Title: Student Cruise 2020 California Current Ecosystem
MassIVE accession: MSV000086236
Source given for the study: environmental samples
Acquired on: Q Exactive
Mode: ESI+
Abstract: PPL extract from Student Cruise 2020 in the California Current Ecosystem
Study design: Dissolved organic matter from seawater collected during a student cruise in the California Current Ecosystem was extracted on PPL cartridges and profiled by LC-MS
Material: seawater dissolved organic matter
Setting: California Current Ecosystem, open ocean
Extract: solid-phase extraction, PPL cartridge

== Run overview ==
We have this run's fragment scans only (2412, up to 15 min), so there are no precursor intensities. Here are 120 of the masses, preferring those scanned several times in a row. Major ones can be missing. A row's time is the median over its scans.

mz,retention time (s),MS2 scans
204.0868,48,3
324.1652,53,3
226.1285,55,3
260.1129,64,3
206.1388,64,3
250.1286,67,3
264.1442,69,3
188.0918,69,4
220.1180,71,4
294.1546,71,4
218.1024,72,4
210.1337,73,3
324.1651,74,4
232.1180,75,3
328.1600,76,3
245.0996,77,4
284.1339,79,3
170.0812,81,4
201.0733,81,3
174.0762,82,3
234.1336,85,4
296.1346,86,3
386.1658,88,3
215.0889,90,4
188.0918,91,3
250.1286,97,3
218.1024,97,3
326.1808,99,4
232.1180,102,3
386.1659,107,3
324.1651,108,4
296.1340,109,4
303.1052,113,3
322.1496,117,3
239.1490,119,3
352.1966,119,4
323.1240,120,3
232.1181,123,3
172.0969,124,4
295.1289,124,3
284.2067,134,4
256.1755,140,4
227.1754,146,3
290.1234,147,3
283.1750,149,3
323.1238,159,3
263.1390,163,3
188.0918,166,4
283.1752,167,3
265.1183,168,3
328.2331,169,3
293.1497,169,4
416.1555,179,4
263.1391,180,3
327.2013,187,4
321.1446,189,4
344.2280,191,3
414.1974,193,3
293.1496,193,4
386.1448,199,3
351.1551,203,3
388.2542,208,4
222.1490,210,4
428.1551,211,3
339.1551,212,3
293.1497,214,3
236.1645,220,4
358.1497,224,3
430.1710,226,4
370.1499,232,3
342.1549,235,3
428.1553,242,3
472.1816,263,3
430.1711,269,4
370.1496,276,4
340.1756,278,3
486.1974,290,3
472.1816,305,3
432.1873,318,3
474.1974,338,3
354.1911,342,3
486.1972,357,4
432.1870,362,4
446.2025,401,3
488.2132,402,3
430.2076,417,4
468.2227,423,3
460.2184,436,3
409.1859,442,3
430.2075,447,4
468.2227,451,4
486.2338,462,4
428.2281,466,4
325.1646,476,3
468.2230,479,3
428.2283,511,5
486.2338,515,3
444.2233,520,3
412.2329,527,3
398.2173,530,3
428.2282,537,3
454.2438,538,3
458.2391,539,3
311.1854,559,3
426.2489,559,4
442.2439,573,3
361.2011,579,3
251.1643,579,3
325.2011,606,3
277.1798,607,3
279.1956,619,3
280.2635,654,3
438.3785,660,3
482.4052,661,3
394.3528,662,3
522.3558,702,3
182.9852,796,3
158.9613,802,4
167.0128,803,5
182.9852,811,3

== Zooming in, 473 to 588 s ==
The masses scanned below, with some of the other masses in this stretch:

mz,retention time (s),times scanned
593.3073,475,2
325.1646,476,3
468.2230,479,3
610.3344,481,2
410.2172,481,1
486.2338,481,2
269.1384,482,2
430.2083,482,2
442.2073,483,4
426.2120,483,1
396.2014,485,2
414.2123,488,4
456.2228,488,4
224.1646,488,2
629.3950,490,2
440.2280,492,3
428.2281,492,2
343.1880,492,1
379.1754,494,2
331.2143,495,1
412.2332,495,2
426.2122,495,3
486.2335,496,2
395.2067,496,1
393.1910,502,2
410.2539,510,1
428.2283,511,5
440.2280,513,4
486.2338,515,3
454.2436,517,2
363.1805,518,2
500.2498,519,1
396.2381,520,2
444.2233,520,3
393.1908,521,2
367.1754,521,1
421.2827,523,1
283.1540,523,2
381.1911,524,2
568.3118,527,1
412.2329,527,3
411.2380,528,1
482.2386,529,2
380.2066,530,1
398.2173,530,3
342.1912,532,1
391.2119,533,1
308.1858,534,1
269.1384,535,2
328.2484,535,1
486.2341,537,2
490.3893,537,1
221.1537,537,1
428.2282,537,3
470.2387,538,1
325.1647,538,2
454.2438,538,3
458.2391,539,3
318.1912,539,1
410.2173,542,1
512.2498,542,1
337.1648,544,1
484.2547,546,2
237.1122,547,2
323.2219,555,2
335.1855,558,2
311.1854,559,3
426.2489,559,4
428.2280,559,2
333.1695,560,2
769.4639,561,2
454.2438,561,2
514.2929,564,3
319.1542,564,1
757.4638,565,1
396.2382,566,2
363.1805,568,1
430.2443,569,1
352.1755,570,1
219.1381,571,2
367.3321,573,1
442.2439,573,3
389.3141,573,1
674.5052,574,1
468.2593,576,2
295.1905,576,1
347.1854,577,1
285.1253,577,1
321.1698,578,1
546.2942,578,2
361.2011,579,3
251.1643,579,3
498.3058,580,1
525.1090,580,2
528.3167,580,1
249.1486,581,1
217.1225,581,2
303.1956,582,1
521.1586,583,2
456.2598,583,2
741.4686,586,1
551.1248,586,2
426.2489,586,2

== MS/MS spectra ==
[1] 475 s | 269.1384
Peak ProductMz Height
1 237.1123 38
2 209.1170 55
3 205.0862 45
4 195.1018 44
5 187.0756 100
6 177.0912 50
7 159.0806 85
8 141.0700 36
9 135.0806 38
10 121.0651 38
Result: Likely formula C14H20O5 ([M+H]+, ion C14H21O5+). (p = 0.94).
Peak formulas, by exact mass:
- 121.0651 = C8H9O+
- 135.0806 = C9H11O+
- 141.0700 = C11H9+
- 159.0806 = C11H11O+
- 177.0912 = C11H13O2+ loss of C3H8O3
- 187.0756 = C12H11O2+
- 195.1018 = C11H15O3+ loss of C3H6O2
- 205.0862 = C12H13O3+
- 209.1170 = C12H17O3+ loss of C2H4O2
- 237.1123 = C13H17O4+ loss of CH4O
Ranked candidates for C14H20O5 [M+H]+:
- COC(=O)CC=CCC1C(=O)CCC1CC(=O)OC: 0.22
- not listed: 0.78

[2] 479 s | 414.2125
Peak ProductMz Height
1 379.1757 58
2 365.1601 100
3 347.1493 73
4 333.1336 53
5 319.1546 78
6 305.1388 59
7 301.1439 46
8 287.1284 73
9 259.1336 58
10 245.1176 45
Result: Likely formula C20H28O8 ([M+NH4]+, ion C20H32NO8+). (p = 0.99).
Peak formulas, by exact mass:
- 287.1284 = C17H19O4+
- 301.1439 = C18H21O4+
- 305.1388 = C17H21O5+
- 319.1546 = C18H23O5+
- 333.1336 = C18H21O6+
- 347.1493 = C19H23O6+
- 365.1601 = C19H25O7+
- 379.1757 = C20H27O7+ loss of H2O + NH3

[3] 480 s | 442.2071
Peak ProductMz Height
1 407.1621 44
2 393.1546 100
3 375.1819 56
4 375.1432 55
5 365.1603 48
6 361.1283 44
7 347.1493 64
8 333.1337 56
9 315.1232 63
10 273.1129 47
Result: Likely formula C21H28O9 ([M+NH4]+, ion C21H32NO9+). (p = 1.00).
Peak formulas, by exact mass:
- 315.1232 = C18H19O5+
- 333.1337 = C18H21O6+
- 347.1493 = C19H23O6+
- 361.1283 = C19H21O7+
- 365.1603 = C19H25O7+ loss of C2H7NO2
- 393.1546 = C20H25O8+

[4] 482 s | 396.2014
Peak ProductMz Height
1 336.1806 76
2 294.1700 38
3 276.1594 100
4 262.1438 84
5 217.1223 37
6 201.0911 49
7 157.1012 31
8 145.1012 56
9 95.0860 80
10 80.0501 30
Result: The ion is C20H30NO7+. (p = 1.00). Likely class: Carboxylic acids and derivatives.
Peak formulas, by exact mass:
- 80.0501 = C5H6N+
- 95.0860 = C7H11+
- 145.1012 = C11H13+
- 157.1012 = C12H13+
- 201.0911 = C13H13O2+
- 217.1223 = C14H17O2+
- 262.1438 = C15H20NO3+
- 276.1594 = C16H22NO3+
- 294.1700 = C16H24NO4+
- 336.1806 = C18H26NO5+ loss of C2H4O2

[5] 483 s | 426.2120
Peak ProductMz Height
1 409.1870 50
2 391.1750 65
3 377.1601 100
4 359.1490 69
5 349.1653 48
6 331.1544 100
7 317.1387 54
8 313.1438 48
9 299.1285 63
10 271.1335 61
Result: Likely formula C21H28O8 ([M+NH4]+, ion C21H32NO8+). (p = 0.95).
Peak formulas, by exact mass:
- 299.1285 = C18H19O4+
- 313.1438 = C19H21O4+
- 317.1387 = C18H21O5+
- 331.1544 = C19H23O5+
- 349.1653 = C19H25O6+ loss of C2H7NO2
- 359.1490 = C20H23O6+
- 377.1601 = C20H25O7+
- 409.1870 = C21H29O8+ loss of NH3

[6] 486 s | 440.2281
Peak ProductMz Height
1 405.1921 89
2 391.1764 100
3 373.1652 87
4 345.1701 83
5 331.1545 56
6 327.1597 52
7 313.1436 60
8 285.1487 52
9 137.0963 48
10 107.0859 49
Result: Likely formula C22H30O8 ([M+NH4]+, ion C22H34NO8+). (p = 0.96).
Peak formulas, by exact mass:
- 107.0859 = C8H11+
- 137.0963 = C9H13O+
- 313.1436 = C19H21O4+
- 327.1597 = C20H23O4+
- 331.1545 = C19H23O5+
- 345.1701 = C20H25O5+
- 373.1652 = C21H25O6+
- 391.1764 = C21H27O7+
- 405.1921 = C22H29O7+ loss of H2O + NH3

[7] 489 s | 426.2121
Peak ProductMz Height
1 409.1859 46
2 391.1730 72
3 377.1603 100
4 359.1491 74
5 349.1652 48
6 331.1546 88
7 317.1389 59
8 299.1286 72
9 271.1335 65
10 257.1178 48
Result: Likely formula C21H28O8 ([M+NH4]+, ion C21H32NO8+). (p = 0.93).
Peak formulas, by exact mass:
- 299.1286 = C18H19O4+
- 317.1389 = C18H21O5+
- 331.1546 = C19H23O5+
- 349.1652 = C19H25O6+ loss of C2H7NO2
- 359.1491 = C20H23O6+
- 377.1603 = C20H25O7+
- 409.1859 = C21H29O8+ loss of NH3

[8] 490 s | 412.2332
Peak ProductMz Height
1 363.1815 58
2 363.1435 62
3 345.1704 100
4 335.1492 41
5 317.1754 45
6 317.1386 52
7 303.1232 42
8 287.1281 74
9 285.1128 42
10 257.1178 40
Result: Likely formula C21H30O7 ([M+NH4]+, ion C21H34NO7+). (p = 0.98).
Peak formulas, by exact mass:
- 317.1386 = C18H21O5+
- 317.1754 = C19H25O4+
- 335.1492 = C18H23O6+
- 345.1704 = C20H25O5+
- 363.1815 = C20H27O6+

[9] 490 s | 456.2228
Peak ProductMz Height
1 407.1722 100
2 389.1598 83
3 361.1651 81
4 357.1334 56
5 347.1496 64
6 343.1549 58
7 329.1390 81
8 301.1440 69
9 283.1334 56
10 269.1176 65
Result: Likely formula C22H30O9 ([M+NH4]+, ion C22H34NO9+). (p = 0.97).
Peak formulas, by exact mass:
- 329.1390 = C19H21O5+
- 343.1549 = C20H23O5+
- 347.1496 = C19H23O6+
- 357.1334 = C20H21O6+
- 361.1651 = C20H25O6+
- 389.1598 = C21H25O7+
- 407.1722 = C21H27O8+

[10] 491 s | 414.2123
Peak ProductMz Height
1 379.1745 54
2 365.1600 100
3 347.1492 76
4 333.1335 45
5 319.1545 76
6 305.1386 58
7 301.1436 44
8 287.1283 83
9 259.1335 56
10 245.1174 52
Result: Likely formula C20H28O8 ([M+NH4]+, ion C20H32NO8+). (p = 0.99).
Peak formulas, by exact mass:
- 287.1283 = C17H19O4+
- 301.1436 = C18H21O4+
- 305.1386 = C17H21O5+
- 319.1545 = C18H23O5+
- 333.1335 = C18H21O6+
- 347.1492 = C19H23O6+
- 365.1600 = C19H25O7+

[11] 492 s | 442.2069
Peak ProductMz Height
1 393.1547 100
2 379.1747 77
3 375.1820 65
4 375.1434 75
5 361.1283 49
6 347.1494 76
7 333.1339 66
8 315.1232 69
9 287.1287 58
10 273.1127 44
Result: Likely formula C21H28O9 ([M+NH4]+, ion C21H32NO9+). (p = 0.98).
Peak formulas, by exact mass:
- 315.1232 = C18H19O5+
- 333.1339 = C18H21O6+
- 347.1494 = C19H23O6+
- 361.1283 = C19H21O7+
- 393.1547 = C20H25O8+

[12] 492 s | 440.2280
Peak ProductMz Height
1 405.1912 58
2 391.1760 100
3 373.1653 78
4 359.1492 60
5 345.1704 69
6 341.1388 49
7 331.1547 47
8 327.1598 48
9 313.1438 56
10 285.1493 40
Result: The ion is C22H34NO8+. (p = 1.00).
Peak formulas, by exact mass:
- 313.1438 = C19H21O4+
- 327.1598 = C20H23O4+
- 331.1547 = C19H23O5+
- 341.1388 = C20H21O5+
- 345.1704 = C20H25O5+
- 359.1492 = C20H23O6+
- 373.1653 = C21H25O6+
- 391.1760 = C21H27O7+
- 405.1912 = C22H29O7+ loss of H2O + NH3

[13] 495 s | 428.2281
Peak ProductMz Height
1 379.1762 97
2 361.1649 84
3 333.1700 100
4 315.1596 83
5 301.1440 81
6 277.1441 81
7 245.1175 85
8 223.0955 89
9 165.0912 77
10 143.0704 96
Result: Likely formula C21H30O8 ([M+NH4]+, ion C21H34NO8+). (p = 0.90).
Peak formulas, by exact mass:
- 143.0704 = C7H11O3+
- 165.0912 = C10H13O2+
- 277.1441 = C16H21O4+
- 301.1440 = C18H21O4+
- 315.1596 = C19H23O4+
- 333.1700 = C19H25O5+
- 361.1649 = C20H25O6+
- 379.1762 = C20H27O7+

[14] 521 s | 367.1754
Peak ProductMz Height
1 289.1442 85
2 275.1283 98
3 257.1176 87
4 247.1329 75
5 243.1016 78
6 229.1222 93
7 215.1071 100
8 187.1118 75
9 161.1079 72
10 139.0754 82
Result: Likely formula C19H26O7 ([M+H]+, ion C19H27O7+). (p = 0.90).
Peak formulas, by exact mass:
- 139.0754 = C8H11O2+
- 187.1118 = C13H15O+
- 215.1071 = C14H15O2+
- 229.1222 = C15H17O2+
- 247.1329 = C15H19O3+
- 257.1176 = C16H17O3+
- 275.1283 = C16H19O4+ loss of C3H8O3
- 289.1442 = C17H21O4+ loss of C2H6O3

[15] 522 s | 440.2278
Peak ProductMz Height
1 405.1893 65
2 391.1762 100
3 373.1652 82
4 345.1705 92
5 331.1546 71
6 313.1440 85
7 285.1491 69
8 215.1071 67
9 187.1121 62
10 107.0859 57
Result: Likely formula C22H30O8 ([M+NH4]+, ion C22H34NO8+). (p = 0.96).
Peak formulas, by exact mass:
- 107.0859 = C8H11+
- 187.1121 = C13H15O+
- 215.1071 = C14H15O2+
- 313.1440 = C19H21O4+
- 331.1546 = C19H23O5+
- 345.1705 = C20H25O5+
- 373.1652 = C21H25O6+
- 391.1762 = C21H27O7+

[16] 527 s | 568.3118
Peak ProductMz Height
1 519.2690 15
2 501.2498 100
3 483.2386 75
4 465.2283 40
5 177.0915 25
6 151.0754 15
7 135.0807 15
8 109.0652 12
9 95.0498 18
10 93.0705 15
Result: Likely formula C29H42O10 ([M+NH4]+, ion C29H46NO10+). (p = 0.97).
Peak formulas, by exact mass:
- 93.0705 = C7H9+
- 95.0498 = C6H7O+
- 109.0652 = C7H9O+
- 135.0807 = C9H11O+
- 151.0754 = C9H11O2+
- 177.0915 = C11H13O2+
- 465.2283 = C28H33O6+
- 483.2386 = C28H35O7+
- 501.2498 = C28H37O8+

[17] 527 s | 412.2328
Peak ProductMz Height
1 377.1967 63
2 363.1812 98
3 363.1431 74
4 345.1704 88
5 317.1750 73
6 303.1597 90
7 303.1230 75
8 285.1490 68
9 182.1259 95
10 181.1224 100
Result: Likely formula C21H30O7 ([M+NH4]+, ion C21H34NO7+). (p = 0.98).
Peak formulas, by exact mass:
- 181.1224 = C11H17O2+
- 285.1490 = C18H21O3+
- 303.1597 = C18H23O4+
- 317.1750 = C19H25O4+
- 345.1704 = C20H25O5+
- 363.1812 = C20H27O6+
- 377.1967 = C21H29O6+ loss of H2O + NH3

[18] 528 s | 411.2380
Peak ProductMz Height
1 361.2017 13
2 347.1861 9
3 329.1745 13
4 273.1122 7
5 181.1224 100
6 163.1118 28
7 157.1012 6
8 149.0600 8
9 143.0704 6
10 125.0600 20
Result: Likely formula C22H34O7 ([M+H]+, ion C22H35O7+). (p = 0.91).
Peak formulas, by exact mass:
- 125.0600 = C7H9O2+
- 143.0704 = C7H11O3+
- 149.0600 = C9H9O2+
- 157.1012 = C12H13+
- 163.1118 = C11H15O+
- 181.1224 = C11H17O2+
- 347.1861 = C20H27O5+
- 361.2017 = C21H29O5+

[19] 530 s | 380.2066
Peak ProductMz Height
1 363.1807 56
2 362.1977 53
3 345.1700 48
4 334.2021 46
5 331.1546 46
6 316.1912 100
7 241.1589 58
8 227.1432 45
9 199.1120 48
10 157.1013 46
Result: The ion is C20H30NO6+. (p = 1.00).
Peak formulas, by exact mass:
- 157.1013 = C12H13+
- 199.1120 = C14H15O+
- 227.1432 = C16H19O+
- 241.1589 = C17H21O+
- 316.1912 = C19H26NO3+ loss of CH2O2 + H2O
- 331.1546 = C19H23O5+
- 334.2021 = C19H28NO4+ loss of CH2O2
- 345.1700 = C20H25O5+ loss of H2O + NH3
- 362.1977 = C20H28NO5+ loss of H2O
- 363.1807 = C20H27O6+ loss of NH3

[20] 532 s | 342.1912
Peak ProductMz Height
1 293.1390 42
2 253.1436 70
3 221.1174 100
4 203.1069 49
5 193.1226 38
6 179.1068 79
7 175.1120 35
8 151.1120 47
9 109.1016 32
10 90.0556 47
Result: The ion is C17H28NO6+. (p = 0.97).
Peak formulas, by exact mass:
- 90.0556 = C3H8NO2+
- 109.1016 = C8H13+
- 151.1120 = C10H15O+
- 175.1120 = C12H15O+
- 179.1068 = C11H15O2+
- 193.1226 = C12H17O2+
- 221.1174 = C13H17O3+
- 253.1436 = C14H21O4+ loss of C3H7NO2
- 293.1390 = C16H21O5+

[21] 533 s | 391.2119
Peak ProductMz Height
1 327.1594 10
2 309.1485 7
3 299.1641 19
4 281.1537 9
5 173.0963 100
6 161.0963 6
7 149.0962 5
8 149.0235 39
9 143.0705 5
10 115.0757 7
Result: Likely formula C22H30O6 ([M+H]+, ion C22H31O6+). (p = 0.97).
Peak formulas, by exact mass:
- 115.0757 = C6H11O2+
- 143.0705 = C7H11O3+
- 149.0235 = C8H5O3+
- 149.0962 = C10H13O+
- 161.0963 = C11H13O+
- 173.0963 = C12H13O+
- 281.1537 = C19H21O2+
- 299.1641 = C19H23O3+ loss of C3H8O3
- 309.1485 = C20H21O3+
- 327.1594 = C20H23O4+

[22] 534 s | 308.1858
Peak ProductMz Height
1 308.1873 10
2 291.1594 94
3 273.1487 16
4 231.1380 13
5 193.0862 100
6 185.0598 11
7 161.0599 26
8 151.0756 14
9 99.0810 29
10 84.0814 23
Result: The ion is C17H26NO4+. (p = 1.00).
Peak formulas, by exact mass:
- 99.0810 = C6H11O+
- 151.0756 = C9H11O2+
- 161.0599 = C10H9O2+
- 193.0862 = C11H13O3+
- 231.1380 = C15H19O2+ loss of C2H7NO2
- 273.1487 = C17H21O3+ loss of H2O + NH3
- 291.1594 = C17H23O4+ loss of NH3
- 308.1873 = C17H26NO4+ precursor

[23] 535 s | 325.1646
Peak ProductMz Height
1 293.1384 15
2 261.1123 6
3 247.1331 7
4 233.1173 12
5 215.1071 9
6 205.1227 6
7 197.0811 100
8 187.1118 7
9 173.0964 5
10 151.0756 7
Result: The ion is C17H25O6+. (p = 1.00).
Peak formulas, by exact mass:
- 151.0756 = C9H11O2+
- 173.0964 = C12H13O+
- 187.1118 = C13H15O+
- 197.0811 = C10H13O4+
- 205.1227 = C13H17O2+
- 215.1071 = C14H15O2+
- 233.1173 = C14H17O3+ loss of C3H8O3
- 247.1331 = C15H19O3+ loss of C2H6O3
- 261.1123 = C15H17O4+
- 293.1384 = C16H21O5+ loss of CH4O

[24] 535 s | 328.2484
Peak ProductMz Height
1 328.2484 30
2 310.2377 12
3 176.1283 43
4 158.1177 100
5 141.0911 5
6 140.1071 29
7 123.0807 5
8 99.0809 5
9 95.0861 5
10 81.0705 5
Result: [M+H]+ of C18H33NO4; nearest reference CC(C)CC1NC(=O)CCCCCCCC(C)OC(=O)CC1O, or a close isomer.
Peak formulas, by exact mass:
- 123.0807 = C8H11O+
- 140.1071 = C8H14NO+
- 158.1177 = C8H16NO2+
- 176.1283 = C8H18NO3+
- 310.2377 = C18H32NO3+ loss of H2O
- 328.2484 = C18H34NO4+ precursor

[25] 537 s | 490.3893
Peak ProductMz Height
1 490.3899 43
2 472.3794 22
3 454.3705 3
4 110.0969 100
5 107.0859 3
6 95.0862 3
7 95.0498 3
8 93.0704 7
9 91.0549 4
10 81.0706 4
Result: The ion is C30H52NO4+. (p = 0.99).
Peak formulas, by exact mass:
- 93.0704 = C7H9+
- 110.0969 = C7H12N+
- 472.3794 = C30H50NO3+ loss of H2O
- 490.3899 = C30H52NO4+ precursor

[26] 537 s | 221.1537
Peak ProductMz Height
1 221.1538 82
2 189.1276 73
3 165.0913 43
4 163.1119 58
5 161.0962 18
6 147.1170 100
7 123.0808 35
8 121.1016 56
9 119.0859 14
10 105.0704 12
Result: The ion is C14H21O2+. (p = 1.00).
Peak formulas, by exact mass:
- 105.0704 = C8H9+
- 119.0859 = C9H11+
- 121.1016 = C9H13+
- 123.0808 = C8H11O+ loss of C6H10O
- 147.1170 = C11H15+ loss of C3H6O2
- 161.0962 = C11H13O+ loss of C3H8O
- 163.1119 = C11H15O+ loss of C3H6O
- 165.0913 = C10H13O2+ loss of C4H8
- 189.1276 = C13H17O+ loss of CH4O
- 221.1538 = C14H21O2+ precursor

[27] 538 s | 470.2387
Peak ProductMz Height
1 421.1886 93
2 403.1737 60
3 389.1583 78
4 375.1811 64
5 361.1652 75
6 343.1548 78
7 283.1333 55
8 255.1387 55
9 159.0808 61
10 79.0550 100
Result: The ion is C23H36NO9+. (p = 0.99).
Peak formulas, by exact mass:
- 79.0550 = C6H7+
- 159.0808 = C11H11O+
- 255.1387 = C17H19O2+
- 343.1548 = C20H23O5+
- 361.1652 = C20H25O6+
- 375.1811 = C21H27O6+

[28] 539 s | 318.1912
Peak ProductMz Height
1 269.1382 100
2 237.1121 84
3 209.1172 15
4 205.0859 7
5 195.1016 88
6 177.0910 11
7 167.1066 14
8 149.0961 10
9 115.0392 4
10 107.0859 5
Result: Likely formula C15H24O6 ([M+NH4]+, ion C15H28NO6+). (p = 0.99).
Peak formulas, by exact mass:
- 107.0859 = C8H11+
- 149.0961 = C10H13O+
- 167.1066 = C10H15O2+
- 205.0859 = C12H13O3+
- 209.1172 = C12H17O3+
- 237.1121 = C13H17O4+
- 269.1382 = C14H21O5+

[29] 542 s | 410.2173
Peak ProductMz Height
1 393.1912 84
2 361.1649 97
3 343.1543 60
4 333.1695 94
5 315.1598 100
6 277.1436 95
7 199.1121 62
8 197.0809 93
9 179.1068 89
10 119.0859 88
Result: Likely formula C21H28O7 ([M+NH4]+, ion C21H32NO7+). (p = 0.99).
Peak formulas, by exact mass:
- 119.0859 = C9H11+
- 179.1068 = C11H15O2+
- 197.0809 = C10H13O4+
- 199.1121 = C14H15O+
- 277.1436 = C16H21O4+
- 315.1598 = C19H23O4+
- 343.1543 = C20H23O5+
- 361.1649 = C20H25O6+
- 393.1912 = C21H29O7+ loss of NH3

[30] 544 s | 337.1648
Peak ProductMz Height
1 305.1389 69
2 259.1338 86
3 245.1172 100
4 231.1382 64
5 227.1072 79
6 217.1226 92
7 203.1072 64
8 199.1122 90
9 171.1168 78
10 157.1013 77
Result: Likely formula C18H24O6 ([M+H]+, ion C18H25O6+). (p = 0.84).
Peak formulas, by exact mass:
- 157.1013 = C12H13+
- 171.1168 = C13H15+
- 199.1122 = C14H15O+
- 203.1072 = C13H15O2+
- 217.1226 = C14H17O2+
- 227.1072 = C15H15O2+
- 231.1382 = C15H19O2+
- 245.1172 = C15H17O3+ loss of C3H8O3
- 259.1338 = C16H19O3+ loss of C2H6O3
- 305.1389 = C17H21O5+ loss of CH4O

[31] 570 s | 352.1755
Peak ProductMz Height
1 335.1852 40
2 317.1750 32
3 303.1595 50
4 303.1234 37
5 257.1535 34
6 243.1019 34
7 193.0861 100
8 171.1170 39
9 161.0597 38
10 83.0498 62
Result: Likely formula C18H22O6 ([M+NH4]+, ion C18H26NO6+). (p = 0.95).
Peak formulas, by exact mass:
- 83.0498 = C5H7O+
- 161.0597 = C10H9O2+
- 171.1170 = C13H15+
- 193.0861 = C11H13O3+
- 243.1019 = C15H15O3+
- 257.1535 = C17H21O2+ loss of CH5NO4
- 303.1234 = C17H19O5+

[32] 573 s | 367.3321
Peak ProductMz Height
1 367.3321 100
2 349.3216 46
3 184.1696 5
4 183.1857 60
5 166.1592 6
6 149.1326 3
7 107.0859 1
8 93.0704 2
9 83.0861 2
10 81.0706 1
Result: Likely 1,13-diazacyclotetracosane-2,14-dione, O=C1CCCCCCCCCCNC(=O)CCCCCCCCCCN1 (C22H42N2O2, [M+H]+). (p = 0.77).
Peak formulas, by exact mass:
- 149.1326 = C11H17+
- 166.1592 = C11H20N+
- 183.1857 = C11H23N2+
- 184.1696 = C11H22NO+
- 349.3216 = C22H41N2O+ loss of H2O
- 367.3321 = C22H43N2O2+ precursor
Ranked candidates for C22H42N2O2 [M+H]+:
- 1,13-diazacyclotetracosane-2,14-dione, O=C1CCCCCCCCCCNC(=O)CCCCCCCCCCN1: 0.77
- not listed: 0.23

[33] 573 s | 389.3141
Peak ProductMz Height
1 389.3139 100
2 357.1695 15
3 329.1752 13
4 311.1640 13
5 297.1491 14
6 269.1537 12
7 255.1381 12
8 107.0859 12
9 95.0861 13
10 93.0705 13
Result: Comes out with scan 32, and the two masses fit one molecule, C22H42N2O2, as [M+H]+ there and [M+Na]+ here. So this ion is probably C22H42N2NaO2+.
Peak formulas, by exact mass:
- 93.0705 = C7H9+
- 95.0861 = C7H11+
- 107.0859 = C8H11+
- 389.3139 = C22H42N2NaO2+ precursor

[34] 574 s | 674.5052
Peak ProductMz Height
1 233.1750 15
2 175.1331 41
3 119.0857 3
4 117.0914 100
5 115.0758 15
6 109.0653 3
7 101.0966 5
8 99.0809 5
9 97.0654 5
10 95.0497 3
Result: [M+NH4]+ of C33H68O12; best candidate, uncertain: PPG (11), CC(O)COC(C)COC(C)COC(C)COC(C)COC(C)COC(C)COC(C)COC(C)COC(C)COC(C)CO. (p = 0.68). Likely class: Organooxygen compounds.
Peak formulas, by exact mass:
- 97.0654 = C6H9O+
- 99.0809 = C6H11O+
- 101.0966 = C6H13O+
- 115.0758 = C6H11O2+
- 117.0914 = C6H13O2+
- 175.1331 = C9H19O3+
- 233.1750 = C12H25O4+
Ranked candidates for C33H68O12 [M+NH4]+:
- PPG (11), CC(O)COC(C)COC(C)COC(C)COC(C)COC(C)COC(C)COC(C)COC(C)COC(C)COC(C)CO: 0.68
- not listed: 0.32

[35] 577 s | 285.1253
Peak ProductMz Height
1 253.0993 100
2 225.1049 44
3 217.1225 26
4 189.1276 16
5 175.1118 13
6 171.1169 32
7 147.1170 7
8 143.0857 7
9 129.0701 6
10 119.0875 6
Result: Ion formula probably C15H22ClO3+. (p = 0.64).
Peak formulas, by exact mass:
- 129.0701 = C10H9+
- 143.0857 = C11H11+
- 147.1170 = C11H15+
- 171.1169 = C13H15+
- 175.1118 = C12H15O+
- 189.1276 = C13H17O+ loss of C2H5ClO2
- 217.1225 = C14H17O2+
- 225.1049 = C13H18ClO+ loss of C2H4O2
- 253.0993 = C14H18ClO2+ loss of CH4O

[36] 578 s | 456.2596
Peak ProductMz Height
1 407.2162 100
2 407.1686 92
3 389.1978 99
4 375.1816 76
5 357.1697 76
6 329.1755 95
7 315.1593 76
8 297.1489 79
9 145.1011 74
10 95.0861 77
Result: The ion is C23H38NO8+. (p = 0.98).
Peak formulas, by exact mass:
- 95.0861 = C7H11+
- 145.1011 = C11H13+
- 329.1755 = C20H25O4+
- 375.1816 = C21H27O6+
- 389.1978 = C22H29O6+

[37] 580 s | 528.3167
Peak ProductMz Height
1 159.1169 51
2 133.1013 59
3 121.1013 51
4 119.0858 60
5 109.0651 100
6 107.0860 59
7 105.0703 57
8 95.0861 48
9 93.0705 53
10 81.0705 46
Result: Likely formula C27H42O9 ([M+NH4]+, ion C27H46NO9+). This scan alone may not settle the call. (p = 0.76).
Peak formulas, by exact mass:
- 81.0705 = C6H9+
- 93.0705 = C7H9+
- 95.0861 = C7H11+
- 105.0703 = C8H9+
- 107.0860 = C8H11+
- 109.0651 = C7H9O+
- 119.0858 = C9H11+
- 121.1013 = C9H13+
- 133.1013 = C10H13+
- 159.1169 = C12H15+

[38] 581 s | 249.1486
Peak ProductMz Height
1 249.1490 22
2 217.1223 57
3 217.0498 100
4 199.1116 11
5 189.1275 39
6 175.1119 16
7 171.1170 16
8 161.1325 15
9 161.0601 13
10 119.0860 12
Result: The ion is C15H21O3+. (p = 1.00).
Peak formulas, by exact mass:
- 119.0860 = C9H11+
- 161.0601 = C10H9O2+ loss of C5H12O
- 161.1325 = C12H17+ loss of C3H4O3
- 171.1170 = C13H15+ loss of C2H6O3
- 175.1119 = C12H15O+ loss of C3H6O2
- 189.1275 = C13H17O+ loss of C2H4O2
- 199.1116 = C14H15O+
- 217.1223 = C14H17O2+ loss of CH4O
- 249.1490 = C15H21O3+ precursor

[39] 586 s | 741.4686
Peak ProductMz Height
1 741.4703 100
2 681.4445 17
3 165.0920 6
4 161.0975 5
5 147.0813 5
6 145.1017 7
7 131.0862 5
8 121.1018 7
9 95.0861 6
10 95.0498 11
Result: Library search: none. No formula scored well. Fragments with one fitting formula: 145.1017 C11H13+, 131.0862 C10H11+, 121.1018 C9H13+, 95.0861 C7H11+, 95.0498 C6H7O+.

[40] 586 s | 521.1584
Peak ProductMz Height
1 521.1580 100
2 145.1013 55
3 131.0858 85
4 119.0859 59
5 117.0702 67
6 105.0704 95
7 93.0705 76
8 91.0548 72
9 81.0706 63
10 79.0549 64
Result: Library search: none. Candidate ion formulas, none certain: C24H29N2O9S+, score 0.09. Fragments with one fitting formula: 145.1013 C11H13+, 131.0858 C10H11+, 119.0859 C9H11+, 117.0702 C9H9+, 105.0704 C8H9+, 93.0705 C7H9+, 91.0548 C7H7+, 81.0706 C6H9+, 79.0549 C6H7+. Commonly read as 91.0548 (benzyl or tropylium), though other structures fit.

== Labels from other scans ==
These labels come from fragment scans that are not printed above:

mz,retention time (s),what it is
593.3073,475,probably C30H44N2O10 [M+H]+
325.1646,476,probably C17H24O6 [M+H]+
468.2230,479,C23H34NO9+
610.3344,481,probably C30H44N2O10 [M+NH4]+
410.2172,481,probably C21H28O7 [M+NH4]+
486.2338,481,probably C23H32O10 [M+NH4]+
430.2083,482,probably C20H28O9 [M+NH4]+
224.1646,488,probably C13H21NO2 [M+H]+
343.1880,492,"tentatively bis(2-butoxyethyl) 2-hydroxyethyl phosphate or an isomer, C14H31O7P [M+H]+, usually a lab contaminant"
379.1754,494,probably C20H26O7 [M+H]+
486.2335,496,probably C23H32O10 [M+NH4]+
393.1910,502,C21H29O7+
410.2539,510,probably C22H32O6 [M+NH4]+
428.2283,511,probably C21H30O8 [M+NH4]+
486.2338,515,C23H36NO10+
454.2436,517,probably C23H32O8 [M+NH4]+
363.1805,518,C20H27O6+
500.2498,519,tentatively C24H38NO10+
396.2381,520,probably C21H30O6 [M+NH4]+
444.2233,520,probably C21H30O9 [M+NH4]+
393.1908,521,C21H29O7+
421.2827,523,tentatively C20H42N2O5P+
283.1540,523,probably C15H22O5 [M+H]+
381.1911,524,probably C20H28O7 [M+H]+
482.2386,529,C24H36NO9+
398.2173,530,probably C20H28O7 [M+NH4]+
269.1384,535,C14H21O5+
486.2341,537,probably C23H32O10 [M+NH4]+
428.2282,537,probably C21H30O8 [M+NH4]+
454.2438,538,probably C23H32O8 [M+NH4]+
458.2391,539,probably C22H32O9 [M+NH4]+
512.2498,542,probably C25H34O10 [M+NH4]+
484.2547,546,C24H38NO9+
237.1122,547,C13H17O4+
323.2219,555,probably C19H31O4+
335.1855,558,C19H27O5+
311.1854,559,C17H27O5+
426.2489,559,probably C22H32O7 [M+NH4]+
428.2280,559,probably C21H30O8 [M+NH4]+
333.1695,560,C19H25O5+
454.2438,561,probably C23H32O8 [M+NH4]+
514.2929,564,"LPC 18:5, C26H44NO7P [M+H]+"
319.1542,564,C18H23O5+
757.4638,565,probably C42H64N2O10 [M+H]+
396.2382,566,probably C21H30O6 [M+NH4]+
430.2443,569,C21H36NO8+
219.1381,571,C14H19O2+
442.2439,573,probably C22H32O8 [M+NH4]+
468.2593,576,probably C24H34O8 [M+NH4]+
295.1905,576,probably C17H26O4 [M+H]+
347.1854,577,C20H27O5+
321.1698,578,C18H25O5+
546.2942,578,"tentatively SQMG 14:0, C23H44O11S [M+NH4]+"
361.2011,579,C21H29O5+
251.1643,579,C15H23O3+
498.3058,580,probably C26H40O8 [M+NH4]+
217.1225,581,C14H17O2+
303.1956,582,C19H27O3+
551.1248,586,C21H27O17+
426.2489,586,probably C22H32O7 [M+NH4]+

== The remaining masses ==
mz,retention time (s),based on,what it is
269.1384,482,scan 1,probably C14H20O5 [M+H]+
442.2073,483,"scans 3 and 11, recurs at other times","probably C21H28O9 [M+NH4]+ (perhaps background, or a peak's tail)"
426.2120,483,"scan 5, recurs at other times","probably C21H28O8 [M+NH4]+ (perhaps background, or a peak's tail)"
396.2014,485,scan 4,C20H30NO7+
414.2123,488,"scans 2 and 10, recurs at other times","probably C20H28O8 [M+NH4]+ (perhaps background, or a peak's tail)"
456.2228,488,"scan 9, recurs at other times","probably C22H30O9 [M+NH4]+ (perhaps background, or a peak's tail)"
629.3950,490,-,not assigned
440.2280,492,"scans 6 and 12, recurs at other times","probably C22H30O8 [M+NH4]+ (perhaps background, or a peak's tail)"
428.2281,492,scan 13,probably C21H30O8 [M+NH4]+
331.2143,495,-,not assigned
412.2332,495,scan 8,probably C21H30O7 [M+NH4]+
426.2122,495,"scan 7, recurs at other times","probably C21H28O8 [M+NH4]+ (perhaps background, or a peak's tail)"
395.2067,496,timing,probably [M+H]+ of the molecule that gives 412.2332 (C21H30O7)
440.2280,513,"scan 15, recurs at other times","probably C22H30O8 [M+NH4]+ (perhaps background, or a peak's tail)"
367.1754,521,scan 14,probably C19H26O7 [M+H]+
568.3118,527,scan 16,probably C29H42O10 [M+NH4]+
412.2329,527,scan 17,probably C21H30O7 [M+NH4]+
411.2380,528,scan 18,probably C22H34O7 [M+H]+
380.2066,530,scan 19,C20H30NO6+
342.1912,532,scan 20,C17H28NO6+
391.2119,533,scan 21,probably C22H30O6 [M+H]+
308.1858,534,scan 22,C17H26NO4+
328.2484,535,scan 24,"tentatively CC(C)CC1NC(=O)CCCCCCCC(C)OC(=O)CC1O or an isomer, C18H33NO4 [M+H]+"
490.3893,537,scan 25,C30H52NO4+
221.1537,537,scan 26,C14H21O2+
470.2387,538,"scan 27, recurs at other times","C23H36NO9+ (perhaps background, or a peak's tail)"
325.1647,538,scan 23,C17H25O6+
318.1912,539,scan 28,probably C15H24O6 [M+NH4]+
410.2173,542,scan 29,probably C21H28O7 [M+NH4]+
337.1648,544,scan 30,probably C18H24O6 [M+H]+
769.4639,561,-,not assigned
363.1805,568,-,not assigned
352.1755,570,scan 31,probably C18H22O6 [M+NH4]+
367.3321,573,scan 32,"likely 1,13-diazacyclotetracosane-2,14-dione, C22H42N2O2 [M+H]+, usually a lab contaminant"
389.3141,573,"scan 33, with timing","probably [M+Na]+ of the molecule that gives 367.3321 (likely 1,13-diazacyclotetracosane-2,14-dione), usually a lab contaminant"
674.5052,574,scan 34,"tentatively PPG (11), C33H68O12 [M+NH4]+, usually a lab contaminant"
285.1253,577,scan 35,tentatively C15H22ClO3+
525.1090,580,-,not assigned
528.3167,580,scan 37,probably C27H42O9 [M+NH4]+
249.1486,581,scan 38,C15H21O3+
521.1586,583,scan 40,not assigned
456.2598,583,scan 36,C23H38NO8+
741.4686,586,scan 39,not assigned

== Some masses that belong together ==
- At 495 s, 2 masses probably come from one molecule, C21H30O7: 412.2332 [M+NH4]+ and 395.2067 [M+H]+.
- At 573 s, 2 masses probably come from one molecule, likely 1,13-diazacyclotetracosane-2,14-dione (C22H42N2O2), usually a lab contaminant: 367.3321 [M+H]+ and 389.3141 [M+Na]+.